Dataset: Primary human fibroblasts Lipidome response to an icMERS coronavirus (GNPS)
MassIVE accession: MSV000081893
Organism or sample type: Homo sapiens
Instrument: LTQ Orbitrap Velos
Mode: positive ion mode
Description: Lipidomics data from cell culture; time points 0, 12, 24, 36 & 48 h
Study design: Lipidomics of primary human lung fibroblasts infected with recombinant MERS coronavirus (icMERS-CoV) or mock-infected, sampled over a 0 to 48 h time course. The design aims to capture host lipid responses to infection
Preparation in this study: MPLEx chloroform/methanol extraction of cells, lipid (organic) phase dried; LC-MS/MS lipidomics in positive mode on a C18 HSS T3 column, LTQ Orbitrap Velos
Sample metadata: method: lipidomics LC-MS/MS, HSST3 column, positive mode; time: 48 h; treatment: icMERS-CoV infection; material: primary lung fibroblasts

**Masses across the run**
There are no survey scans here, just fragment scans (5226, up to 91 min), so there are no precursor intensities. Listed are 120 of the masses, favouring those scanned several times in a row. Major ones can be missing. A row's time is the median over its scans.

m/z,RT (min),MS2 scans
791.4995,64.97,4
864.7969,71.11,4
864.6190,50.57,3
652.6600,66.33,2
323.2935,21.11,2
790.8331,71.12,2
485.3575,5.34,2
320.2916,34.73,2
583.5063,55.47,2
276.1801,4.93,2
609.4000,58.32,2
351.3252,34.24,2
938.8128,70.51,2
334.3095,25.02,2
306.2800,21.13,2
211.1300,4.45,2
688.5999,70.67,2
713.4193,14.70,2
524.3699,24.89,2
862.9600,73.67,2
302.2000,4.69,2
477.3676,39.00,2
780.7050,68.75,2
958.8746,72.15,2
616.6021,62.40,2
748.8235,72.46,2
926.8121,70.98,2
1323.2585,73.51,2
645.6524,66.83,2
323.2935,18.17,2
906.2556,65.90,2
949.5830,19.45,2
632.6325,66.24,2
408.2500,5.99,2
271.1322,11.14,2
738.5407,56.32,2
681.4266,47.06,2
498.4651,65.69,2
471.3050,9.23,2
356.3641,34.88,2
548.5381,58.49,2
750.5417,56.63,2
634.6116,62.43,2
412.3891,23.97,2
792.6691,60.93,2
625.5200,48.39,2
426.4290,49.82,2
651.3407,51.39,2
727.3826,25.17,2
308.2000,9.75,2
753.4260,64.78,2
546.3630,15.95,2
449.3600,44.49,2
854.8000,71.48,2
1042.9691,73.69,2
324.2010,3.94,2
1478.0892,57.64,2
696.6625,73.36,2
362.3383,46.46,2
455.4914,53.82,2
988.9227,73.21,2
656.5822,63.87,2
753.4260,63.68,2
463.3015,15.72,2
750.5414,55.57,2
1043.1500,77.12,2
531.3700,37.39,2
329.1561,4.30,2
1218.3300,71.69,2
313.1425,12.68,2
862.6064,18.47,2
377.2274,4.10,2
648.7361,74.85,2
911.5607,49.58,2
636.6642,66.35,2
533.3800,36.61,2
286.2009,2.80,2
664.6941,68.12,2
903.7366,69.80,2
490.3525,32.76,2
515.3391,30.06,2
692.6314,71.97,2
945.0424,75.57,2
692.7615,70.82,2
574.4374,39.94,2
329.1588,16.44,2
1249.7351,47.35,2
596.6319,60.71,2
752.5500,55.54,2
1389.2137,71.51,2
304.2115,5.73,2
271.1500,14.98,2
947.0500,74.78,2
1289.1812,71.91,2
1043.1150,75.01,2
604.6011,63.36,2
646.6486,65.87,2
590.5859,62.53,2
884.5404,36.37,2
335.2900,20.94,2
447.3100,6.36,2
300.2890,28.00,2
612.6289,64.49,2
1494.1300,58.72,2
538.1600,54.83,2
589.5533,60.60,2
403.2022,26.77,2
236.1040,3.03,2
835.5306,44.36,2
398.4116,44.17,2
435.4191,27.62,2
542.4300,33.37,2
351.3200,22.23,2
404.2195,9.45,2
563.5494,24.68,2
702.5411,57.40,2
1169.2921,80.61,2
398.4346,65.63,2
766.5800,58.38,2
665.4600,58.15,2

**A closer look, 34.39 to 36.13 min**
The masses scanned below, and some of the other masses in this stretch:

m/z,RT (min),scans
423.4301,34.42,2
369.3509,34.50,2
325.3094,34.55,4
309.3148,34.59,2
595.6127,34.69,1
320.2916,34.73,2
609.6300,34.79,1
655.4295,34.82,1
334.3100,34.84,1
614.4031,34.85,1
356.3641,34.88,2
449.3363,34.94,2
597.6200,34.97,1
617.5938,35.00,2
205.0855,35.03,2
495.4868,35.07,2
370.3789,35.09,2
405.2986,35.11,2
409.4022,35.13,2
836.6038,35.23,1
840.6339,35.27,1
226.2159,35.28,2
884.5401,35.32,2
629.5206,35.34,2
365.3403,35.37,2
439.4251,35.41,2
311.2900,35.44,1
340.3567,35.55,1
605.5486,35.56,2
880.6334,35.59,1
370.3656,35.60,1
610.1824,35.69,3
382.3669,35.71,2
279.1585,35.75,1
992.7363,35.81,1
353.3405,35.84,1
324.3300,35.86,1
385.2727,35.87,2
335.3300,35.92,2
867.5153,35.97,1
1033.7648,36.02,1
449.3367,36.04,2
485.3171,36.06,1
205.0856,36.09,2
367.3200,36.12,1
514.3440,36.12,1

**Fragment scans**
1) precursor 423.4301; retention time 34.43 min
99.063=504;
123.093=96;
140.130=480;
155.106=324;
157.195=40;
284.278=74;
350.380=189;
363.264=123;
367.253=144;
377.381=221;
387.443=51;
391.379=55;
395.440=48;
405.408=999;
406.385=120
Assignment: Ion formula probably C27H55N2O+. A better scan would help confirm this. Much of the strong signal is not assigned to this ion.

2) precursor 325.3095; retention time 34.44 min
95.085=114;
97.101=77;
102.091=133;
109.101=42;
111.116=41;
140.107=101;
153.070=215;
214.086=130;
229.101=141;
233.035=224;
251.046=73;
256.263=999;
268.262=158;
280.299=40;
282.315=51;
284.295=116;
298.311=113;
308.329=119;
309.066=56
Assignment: Ion formula probably C21H41O2+. A better scan would help confirm this. Much of the strong signal is not assigned to this ion.

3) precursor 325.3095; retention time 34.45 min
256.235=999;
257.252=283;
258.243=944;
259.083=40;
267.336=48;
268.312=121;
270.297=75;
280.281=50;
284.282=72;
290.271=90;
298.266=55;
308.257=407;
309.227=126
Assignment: Ion formula probably C21H41O2+. A better scan would help confirm this. Much of the strong signal is not assigned to this ion.

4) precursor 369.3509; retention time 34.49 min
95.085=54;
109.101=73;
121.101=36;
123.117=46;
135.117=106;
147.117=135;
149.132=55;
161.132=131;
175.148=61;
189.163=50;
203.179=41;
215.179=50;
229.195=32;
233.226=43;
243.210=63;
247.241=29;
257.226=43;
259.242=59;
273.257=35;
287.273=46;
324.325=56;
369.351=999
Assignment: Composition C27H45+; not identified further. (p = 1.00).
Assigned peaks: 369.351 C27H45+ (precursor); 287.273 C21H35+ (C6H10 lost); 273.257 C20H33+ (C7H12 lost); 259.242 C19H31+ (C8H14 lost); 257.226 C19H29+ (C8H16 lost); 247.241 C18H31+ (C9H14 lost); 243.210 C18H27+ (C9H18 lost); 233.226 C17H29+ (C10H16 lost); 229.195 C17H25+ (C10H20 lost); 215.179 C16H23+ (C11H22 lost); 203.179 C15H23+ (C12H22 lost); 189.163 C14H21+ (C13H24 lost); 175.148 C13H19+ (C14H26 lost); 161.132 C12H17+; 149.132 C11H17+; 147.117 C11H15+; 135.117 C10H15+; 123.117 C9H15+; 121.101 C9H13+; 109.101 C8H13+; 95.085 C7H11+

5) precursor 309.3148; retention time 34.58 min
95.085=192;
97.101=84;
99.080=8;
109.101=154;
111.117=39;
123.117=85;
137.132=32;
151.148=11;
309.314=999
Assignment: Composition C21H41O+; not identified further. (p = 1.00).
Assigned peaks: 309.314 C21H41O+ (precursor); 151.148 C11H19+ (C10H22O lost); 137.132 C10H17+ (C11H24O lost); 123.117 C9H15+ (C12H26O lost); 111.117 C8H15+ (C13H26O lost); 109.101 C8H13+; 99.080 C6H11O+; 97.101 C7H13+; 95.085 C7H11+

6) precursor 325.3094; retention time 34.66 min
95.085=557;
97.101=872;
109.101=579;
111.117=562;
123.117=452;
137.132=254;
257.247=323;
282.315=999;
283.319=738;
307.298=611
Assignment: Likely formula C21H40O2 ([M+H]+, ion C21H41O2+). (p = 0.72).
Assigned peaks: 307.298 C21H39O+ (H2O lost); 257.247 C16H33O2+ (C5H8 lost); 137.132 C10H17+ (C11H24O2 lost); 123.117 C9H15+; 111.117 C8H15+; 109.101 C8H13+; 97.101 C7H13+; 95.085 C7H11+

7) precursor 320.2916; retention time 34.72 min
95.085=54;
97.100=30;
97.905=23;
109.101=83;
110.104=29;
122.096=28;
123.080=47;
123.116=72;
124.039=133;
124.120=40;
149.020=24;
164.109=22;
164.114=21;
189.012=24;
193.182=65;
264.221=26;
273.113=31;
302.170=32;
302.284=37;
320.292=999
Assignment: By mass alone: 109.101 C8H13+, 97.100 C7H13+, 95.085 C7H11+.

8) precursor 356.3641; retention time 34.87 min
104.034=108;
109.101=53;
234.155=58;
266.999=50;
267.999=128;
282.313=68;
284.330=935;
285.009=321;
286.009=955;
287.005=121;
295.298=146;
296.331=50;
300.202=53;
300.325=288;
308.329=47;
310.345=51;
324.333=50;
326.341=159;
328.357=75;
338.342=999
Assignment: By mass alone: 109.101 C8H13+, 104.034 C3H6NO3+.

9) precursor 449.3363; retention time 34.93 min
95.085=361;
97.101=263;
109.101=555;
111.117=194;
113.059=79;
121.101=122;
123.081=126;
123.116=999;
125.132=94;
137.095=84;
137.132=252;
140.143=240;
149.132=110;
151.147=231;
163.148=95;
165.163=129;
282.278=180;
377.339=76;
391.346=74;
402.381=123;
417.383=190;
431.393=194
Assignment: Formula candidates: C26H45N2O4+ 0.50. Top candidate: [M+H]+ of C26H44N2O4. Assuming C26H45N2O4+: assigned ions: 377.339 C25H45O2+, 282.278 C18H36NO+, 165.163 C12H21+, 163.148 C12H19+, 151.147 C11H19+, 149.132 C11H17+, 140.143 C9H18N+, 137.132 C10H17+, 137.095 C9H13O+, 125.132 C9H17+, 123.116 C9H15+, 123.081 C8H11O+, 121.101 C9H13+, 113.059 C6H9O2+, 111.117 C8H15+, 109.101 C8H13+, 97.101 C7H13+, 95.085 C7H11+.

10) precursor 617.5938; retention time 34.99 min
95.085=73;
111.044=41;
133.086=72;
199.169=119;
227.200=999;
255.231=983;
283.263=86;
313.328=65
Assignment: Composition C38H78N2NaO2+; not identified further. Another ion of the same compound would help confirm this. (p = 0.95).
Assigned peaks: 283.263 C18H35O2+; 255.231 C16H31O2+; 227.200 C14H27O2+; 199.169 C12H23O2+; 111.044 C6H7O2+; 95.085 C7H11+

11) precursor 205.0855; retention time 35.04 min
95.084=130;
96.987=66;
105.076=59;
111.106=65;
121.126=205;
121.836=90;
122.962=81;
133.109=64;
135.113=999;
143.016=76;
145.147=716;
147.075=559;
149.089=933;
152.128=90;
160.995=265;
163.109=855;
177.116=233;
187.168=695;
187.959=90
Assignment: Composition C12H13O3+; not identified further. A better scan would help confirm this. Much of the strong signal is not assigned to this ion.

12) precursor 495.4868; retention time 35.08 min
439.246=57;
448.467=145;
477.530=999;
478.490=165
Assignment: Composition C31H63N2O2+; not identified further. A better scan would help confirm this. Much of the strong signal is not assigned to this ion.

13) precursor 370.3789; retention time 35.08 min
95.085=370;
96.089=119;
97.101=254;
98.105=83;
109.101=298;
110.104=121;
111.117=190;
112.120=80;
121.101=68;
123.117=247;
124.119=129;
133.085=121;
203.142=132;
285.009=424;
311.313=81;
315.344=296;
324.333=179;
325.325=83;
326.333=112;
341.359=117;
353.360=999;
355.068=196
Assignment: By mass alone: 123.117 C9H15+, 121.101 C9H13+, 111.117 C8H15+, 109.101 C8H13+, 97.101 C7H13+, 95.085 C7H11+.

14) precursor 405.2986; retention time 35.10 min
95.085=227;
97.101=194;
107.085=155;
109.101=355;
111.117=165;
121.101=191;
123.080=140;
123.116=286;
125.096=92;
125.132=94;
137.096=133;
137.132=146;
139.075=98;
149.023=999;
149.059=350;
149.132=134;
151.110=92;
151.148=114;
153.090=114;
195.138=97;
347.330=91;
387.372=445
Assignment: Likely formula C25H40O4 ([M+H]+, ion C25H41O4+). (p = 0.84).
Assigned peaks: 195.138 C12H19O2+; 153.090 C9H13O2+; 151.148 C11H19+; 149.132 C11H17+; 149.059 C9H9O2+; 149.023 C8H5O3+; 139.075 C8H11O2+; 137.132 C10H17+; 137.096 C9H13O+; 125.132 C9H17+; 125.096 C8H13O+; 123.116 C9H15+; 123.080 C8H11O+; 121.101 C9H13+; 111.117 C8H15+; 109.101 C8H13+; 107.085 C8H11+; 97.101 C7H13+; 95.085 C7H11+

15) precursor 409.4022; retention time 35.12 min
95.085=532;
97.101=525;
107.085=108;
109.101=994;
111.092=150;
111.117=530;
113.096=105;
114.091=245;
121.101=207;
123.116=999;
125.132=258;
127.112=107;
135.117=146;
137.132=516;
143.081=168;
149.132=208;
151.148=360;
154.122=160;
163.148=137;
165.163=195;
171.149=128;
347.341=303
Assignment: Likely formula C27H52O2 ([M+H]+, ion C27H53O2+). (p = 0.93).
Assigned peaks: 165.163 C12H21+; 163.148 C12H19+; 151.148 C11H19+; 149.132 C11H17+; 137.132 C10H17+; 135.117 C10H15+; 127.112 C8H15O+; 125.132 C9H17+; 123.116 C9H15+; 121.101 C9H13+; 113.096 C7H13O+; 111.117 C8H15+; 109.101 C8H13+; 107.085 C8H11+; 97.101 C7H13+; 95.085 C7H11+

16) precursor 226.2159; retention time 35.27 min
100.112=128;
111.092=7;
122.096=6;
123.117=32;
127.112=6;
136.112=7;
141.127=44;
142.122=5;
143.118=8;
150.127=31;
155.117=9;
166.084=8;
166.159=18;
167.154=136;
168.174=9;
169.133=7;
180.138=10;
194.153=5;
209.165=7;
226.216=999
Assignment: Ion formula probably C14H28NO+. A better scan would help confirm this. (p = 0.72).
Assigned peaks: 226.216 C14H28NO+ (precursor); 168.174 C11H22N+ (C3H6O lost); 166.159 C11H20N+ (C3H8O lost); 142.122 C8H16NO+ (C6H12 lost); 141.127 C9H17O+ (C5H11N lost); 127.112 C8H15O+ (C6H13N lost); 123.117 C9H15+ (C5H13NO lost); 122.096 C8H12N+; 100.112 C6H14N+ (C8H14O lost)

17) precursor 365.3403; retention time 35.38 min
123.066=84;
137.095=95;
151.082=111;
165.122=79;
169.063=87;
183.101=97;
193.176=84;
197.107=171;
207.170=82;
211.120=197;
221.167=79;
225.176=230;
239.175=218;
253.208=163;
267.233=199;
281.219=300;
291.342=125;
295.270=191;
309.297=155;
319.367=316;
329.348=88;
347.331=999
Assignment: Ion formula probably C24H45O2+. Much of the strong signal is not assigned to this ion.

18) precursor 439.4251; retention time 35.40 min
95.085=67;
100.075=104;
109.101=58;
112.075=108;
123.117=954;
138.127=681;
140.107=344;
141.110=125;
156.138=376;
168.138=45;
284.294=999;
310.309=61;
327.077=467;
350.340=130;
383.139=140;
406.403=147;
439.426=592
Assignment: Likely formula C27H54N2O2 ([M+H]+, ion C27H55N2O2+). (p = 0.93).
Assigned peaks: 439.426 C27H55N2O2+ (precursor); 350.340 C23H44NO+ (C4H11NO lost); 310.309 C20H40NO+ (C7H15NO lost); 284.294 C18H38NO+ (C9H17NO lost); 168.138 C10H18NO+; 156.138 C9H18NO+; 140.107 C8H14NO+; 138.127 C9H16N+; 123.117 C9H15+; 112.075 C6H10NO+; 109.101 C8H13+; 100.075 C5H10NO+; 95.085 C7H11+
Candidates for C27H54N2O2 [M+H]+, with the chance of each: 0.61 CCCCCCCCCCCCCCCCCC(=O)NC1CC(C)(C)N(O)C(C)(C)C1; 0.39 not listed

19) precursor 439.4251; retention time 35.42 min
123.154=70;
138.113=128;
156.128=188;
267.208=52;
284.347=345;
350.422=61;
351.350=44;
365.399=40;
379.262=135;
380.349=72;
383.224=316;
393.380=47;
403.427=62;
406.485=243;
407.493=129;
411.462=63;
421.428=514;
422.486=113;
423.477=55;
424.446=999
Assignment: Composition C27H55N2O2+; not identified further. A better scan would help confirm this. Much of the strong signal is not assigned to this ion.

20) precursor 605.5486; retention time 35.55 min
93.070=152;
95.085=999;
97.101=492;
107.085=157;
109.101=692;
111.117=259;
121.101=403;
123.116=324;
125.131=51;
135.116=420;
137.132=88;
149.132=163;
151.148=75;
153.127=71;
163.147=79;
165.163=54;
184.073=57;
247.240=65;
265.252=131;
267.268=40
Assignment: Composition C39H73O4+; not identified further. (p = 1.00).
Assigned peaks: 267.268 C18H35O+; 265.252 C18H33O+; 247.240 C18H31+; 165.163 C12H21+; 163.147 C12H19+; 153.127 C10H17O+; 151.148 C11H19+; 149.132 C11H17+; 137.132 C10H17+; 135.116 C10H15+; 125.131 C9H17+; 123.116 C9H15+; 121.101 C9H13+; 111.117 C8H15+; 109.101 C8H13+; 107.085 C8H11+; 97.101 C7H13+; 95.085 C7H11+; 93.070 C7H9+

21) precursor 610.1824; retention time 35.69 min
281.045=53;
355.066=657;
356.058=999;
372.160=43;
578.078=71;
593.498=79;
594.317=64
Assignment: Likely siloxane background ion. A better scan would help confirm this. (p = 0.93)

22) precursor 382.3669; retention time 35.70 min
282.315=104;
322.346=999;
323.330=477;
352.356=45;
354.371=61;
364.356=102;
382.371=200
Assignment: Likely formula C24H47NO2 ([M+H]+, ion C24H48NO2+). (p = 0.94).
Assigned peaks: 382.371 C24H48NO2+ (precursor); 364.356 C24H46NO+ (H2O lost); 354.371 C23H48NO+ (CO lost); 352.356 C23H46NO+ (CH2O lost); 323.330 C22H43O+ (C2H5NO lost); 322.346 C22H44N+ (C2H4O2 lost); 282.315 C19H40N+ (C5H8O2 lost)

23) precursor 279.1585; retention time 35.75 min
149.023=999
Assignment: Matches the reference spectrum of Dibutyl phthalate. Formula C16H22O4, ion [M+H]+, structure CCCCOC(=O)c1ccccc1C(=O)OCCCC. No standard was run, so an isomer is possible.
Assigned peaks: 149.023 C8H5O3+ (C8H18O lost)

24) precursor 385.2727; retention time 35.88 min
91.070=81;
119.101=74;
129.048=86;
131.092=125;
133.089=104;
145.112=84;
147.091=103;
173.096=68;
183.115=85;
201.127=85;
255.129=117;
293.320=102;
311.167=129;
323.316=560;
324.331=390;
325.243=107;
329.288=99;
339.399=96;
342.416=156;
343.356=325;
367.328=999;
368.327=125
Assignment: Ion formula probably C25H37O3+. A better scan would help confirm this. Much of the strong signal is not assigned to this ion.

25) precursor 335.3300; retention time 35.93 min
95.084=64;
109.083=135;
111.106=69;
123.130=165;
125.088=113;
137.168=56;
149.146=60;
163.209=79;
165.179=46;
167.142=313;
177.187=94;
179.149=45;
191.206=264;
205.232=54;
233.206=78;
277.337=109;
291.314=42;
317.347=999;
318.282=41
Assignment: Composition C23H43O+; not identified further. A better scan would help confirm this. Much of the strong signal is not assigned to this ion.

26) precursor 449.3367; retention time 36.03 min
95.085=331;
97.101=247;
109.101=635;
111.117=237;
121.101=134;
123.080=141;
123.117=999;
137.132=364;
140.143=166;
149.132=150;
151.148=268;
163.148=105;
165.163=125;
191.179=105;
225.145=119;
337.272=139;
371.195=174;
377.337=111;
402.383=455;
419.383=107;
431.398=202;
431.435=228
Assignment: By mass alone: 165.163 C12H21+, 163.148 C12H19+, 151.148 C11H19+, 149.132 C11H17+, 140.143 C9H18N+, 137.132 C10H17+, 123.117 C9H15+, 121.101 C9H13+, 111.117 C8H15+, 109.101 C8H13+, 97.101 C7H13+, 95.085 C7H11+.

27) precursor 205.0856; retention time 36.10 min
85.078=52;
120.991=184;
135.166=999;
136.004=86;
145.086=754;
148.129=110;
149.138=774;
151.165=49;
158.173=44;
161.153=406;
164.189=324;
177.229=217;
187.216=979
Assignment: Composition C12H13O3+; not identified further. A better scan would help confirm this. Much of the strong signal is not assigned to this ion.

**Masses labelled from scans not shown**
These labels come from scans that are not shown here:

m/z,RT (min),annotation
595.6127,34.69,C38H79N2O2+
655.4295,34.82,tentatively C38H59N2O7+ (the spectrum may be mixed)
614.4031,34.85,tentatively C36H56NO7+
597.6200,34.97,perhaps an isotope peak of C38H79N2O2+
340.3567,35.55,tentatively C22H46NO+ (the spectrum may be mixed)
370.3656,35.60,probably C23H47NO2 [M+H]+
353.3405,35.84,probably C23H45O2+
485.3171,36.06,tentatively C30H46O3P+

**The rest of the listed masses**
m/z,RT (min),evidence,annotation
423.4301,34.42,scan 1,tentatively C27H55N2O+ (the spectrum may be mixed)
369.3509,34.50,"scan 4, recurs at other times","C27H45+ (perhaps background, or a peak's tail)"
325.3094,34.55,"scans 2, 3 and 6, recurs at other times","probably C21H40O2 [M+H]+ (perhaps background, or a peak's tail)"
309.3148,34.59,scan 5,C21H41O+
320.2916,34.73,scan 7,unlabelled
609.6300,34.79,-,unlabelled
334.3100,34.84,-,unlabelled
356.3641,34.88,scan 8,unlabelled
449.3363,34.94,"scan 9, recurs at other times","unlabelled (perhaps background, or a peak's tail)"
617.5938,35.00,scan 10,probably C38H78N2NaO2+
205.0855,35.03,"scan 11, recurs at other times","probably C12H13O3+ (the spectrum may be mixed) (perhaps background, or a peak's tail)"
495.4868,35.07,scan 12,probably C31H63N2O2+ (the spectrum may be mixed)
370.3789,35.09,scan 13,unlabelled
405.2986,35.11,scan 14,probably C25H40O4 [M+H]+
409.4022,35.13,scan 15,probably C27H52O2 [M+H]+
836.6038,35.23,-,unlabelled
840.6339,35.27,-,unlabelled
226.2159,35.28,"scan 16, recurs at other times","tentatively C14H28NO+ (perhaps background, or a peak's tail)"
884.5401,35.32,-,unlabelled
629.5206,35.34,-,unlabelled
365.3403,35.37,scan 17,tentatively C24H45O2+ (the spectrum may be mixed)
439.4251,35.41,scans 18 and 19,probably C27H54N2O2 [M+H]+
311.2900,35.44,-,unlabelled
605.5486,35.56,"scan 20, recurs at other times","C39H73O4+ (perhaps background, or a peak's tail)"
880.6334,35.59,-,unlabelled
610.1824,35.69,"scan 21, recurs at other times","probably a siloxane background ion (perhaps background, or a peak's tail)"
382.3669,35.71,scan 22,probably C24H47NO2 [M+H]+
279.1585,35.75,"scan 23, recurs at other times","putatively Dibutyl phthalate or an isomer, C16H22O4 [M+H]+, usually a lab contaminant (perhaps background, or a peak's tail)"
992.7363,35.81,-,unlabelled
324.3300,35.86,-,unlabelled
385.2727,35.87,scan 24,tentatively C25H37O3+ (the spectrum may be mixed)
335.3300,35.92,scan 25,probably C23H43O+ (the spectrum may be mixed)
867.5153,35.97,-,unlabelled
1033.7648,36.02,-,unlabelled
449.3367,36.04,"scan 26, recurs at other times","unlabelled (perhaps background, or a peak's tail)"
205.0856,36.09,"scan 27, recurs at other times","probably C12H13O3+ (the spectrum may be mixed) (perhaps background, or a peak's tail)"
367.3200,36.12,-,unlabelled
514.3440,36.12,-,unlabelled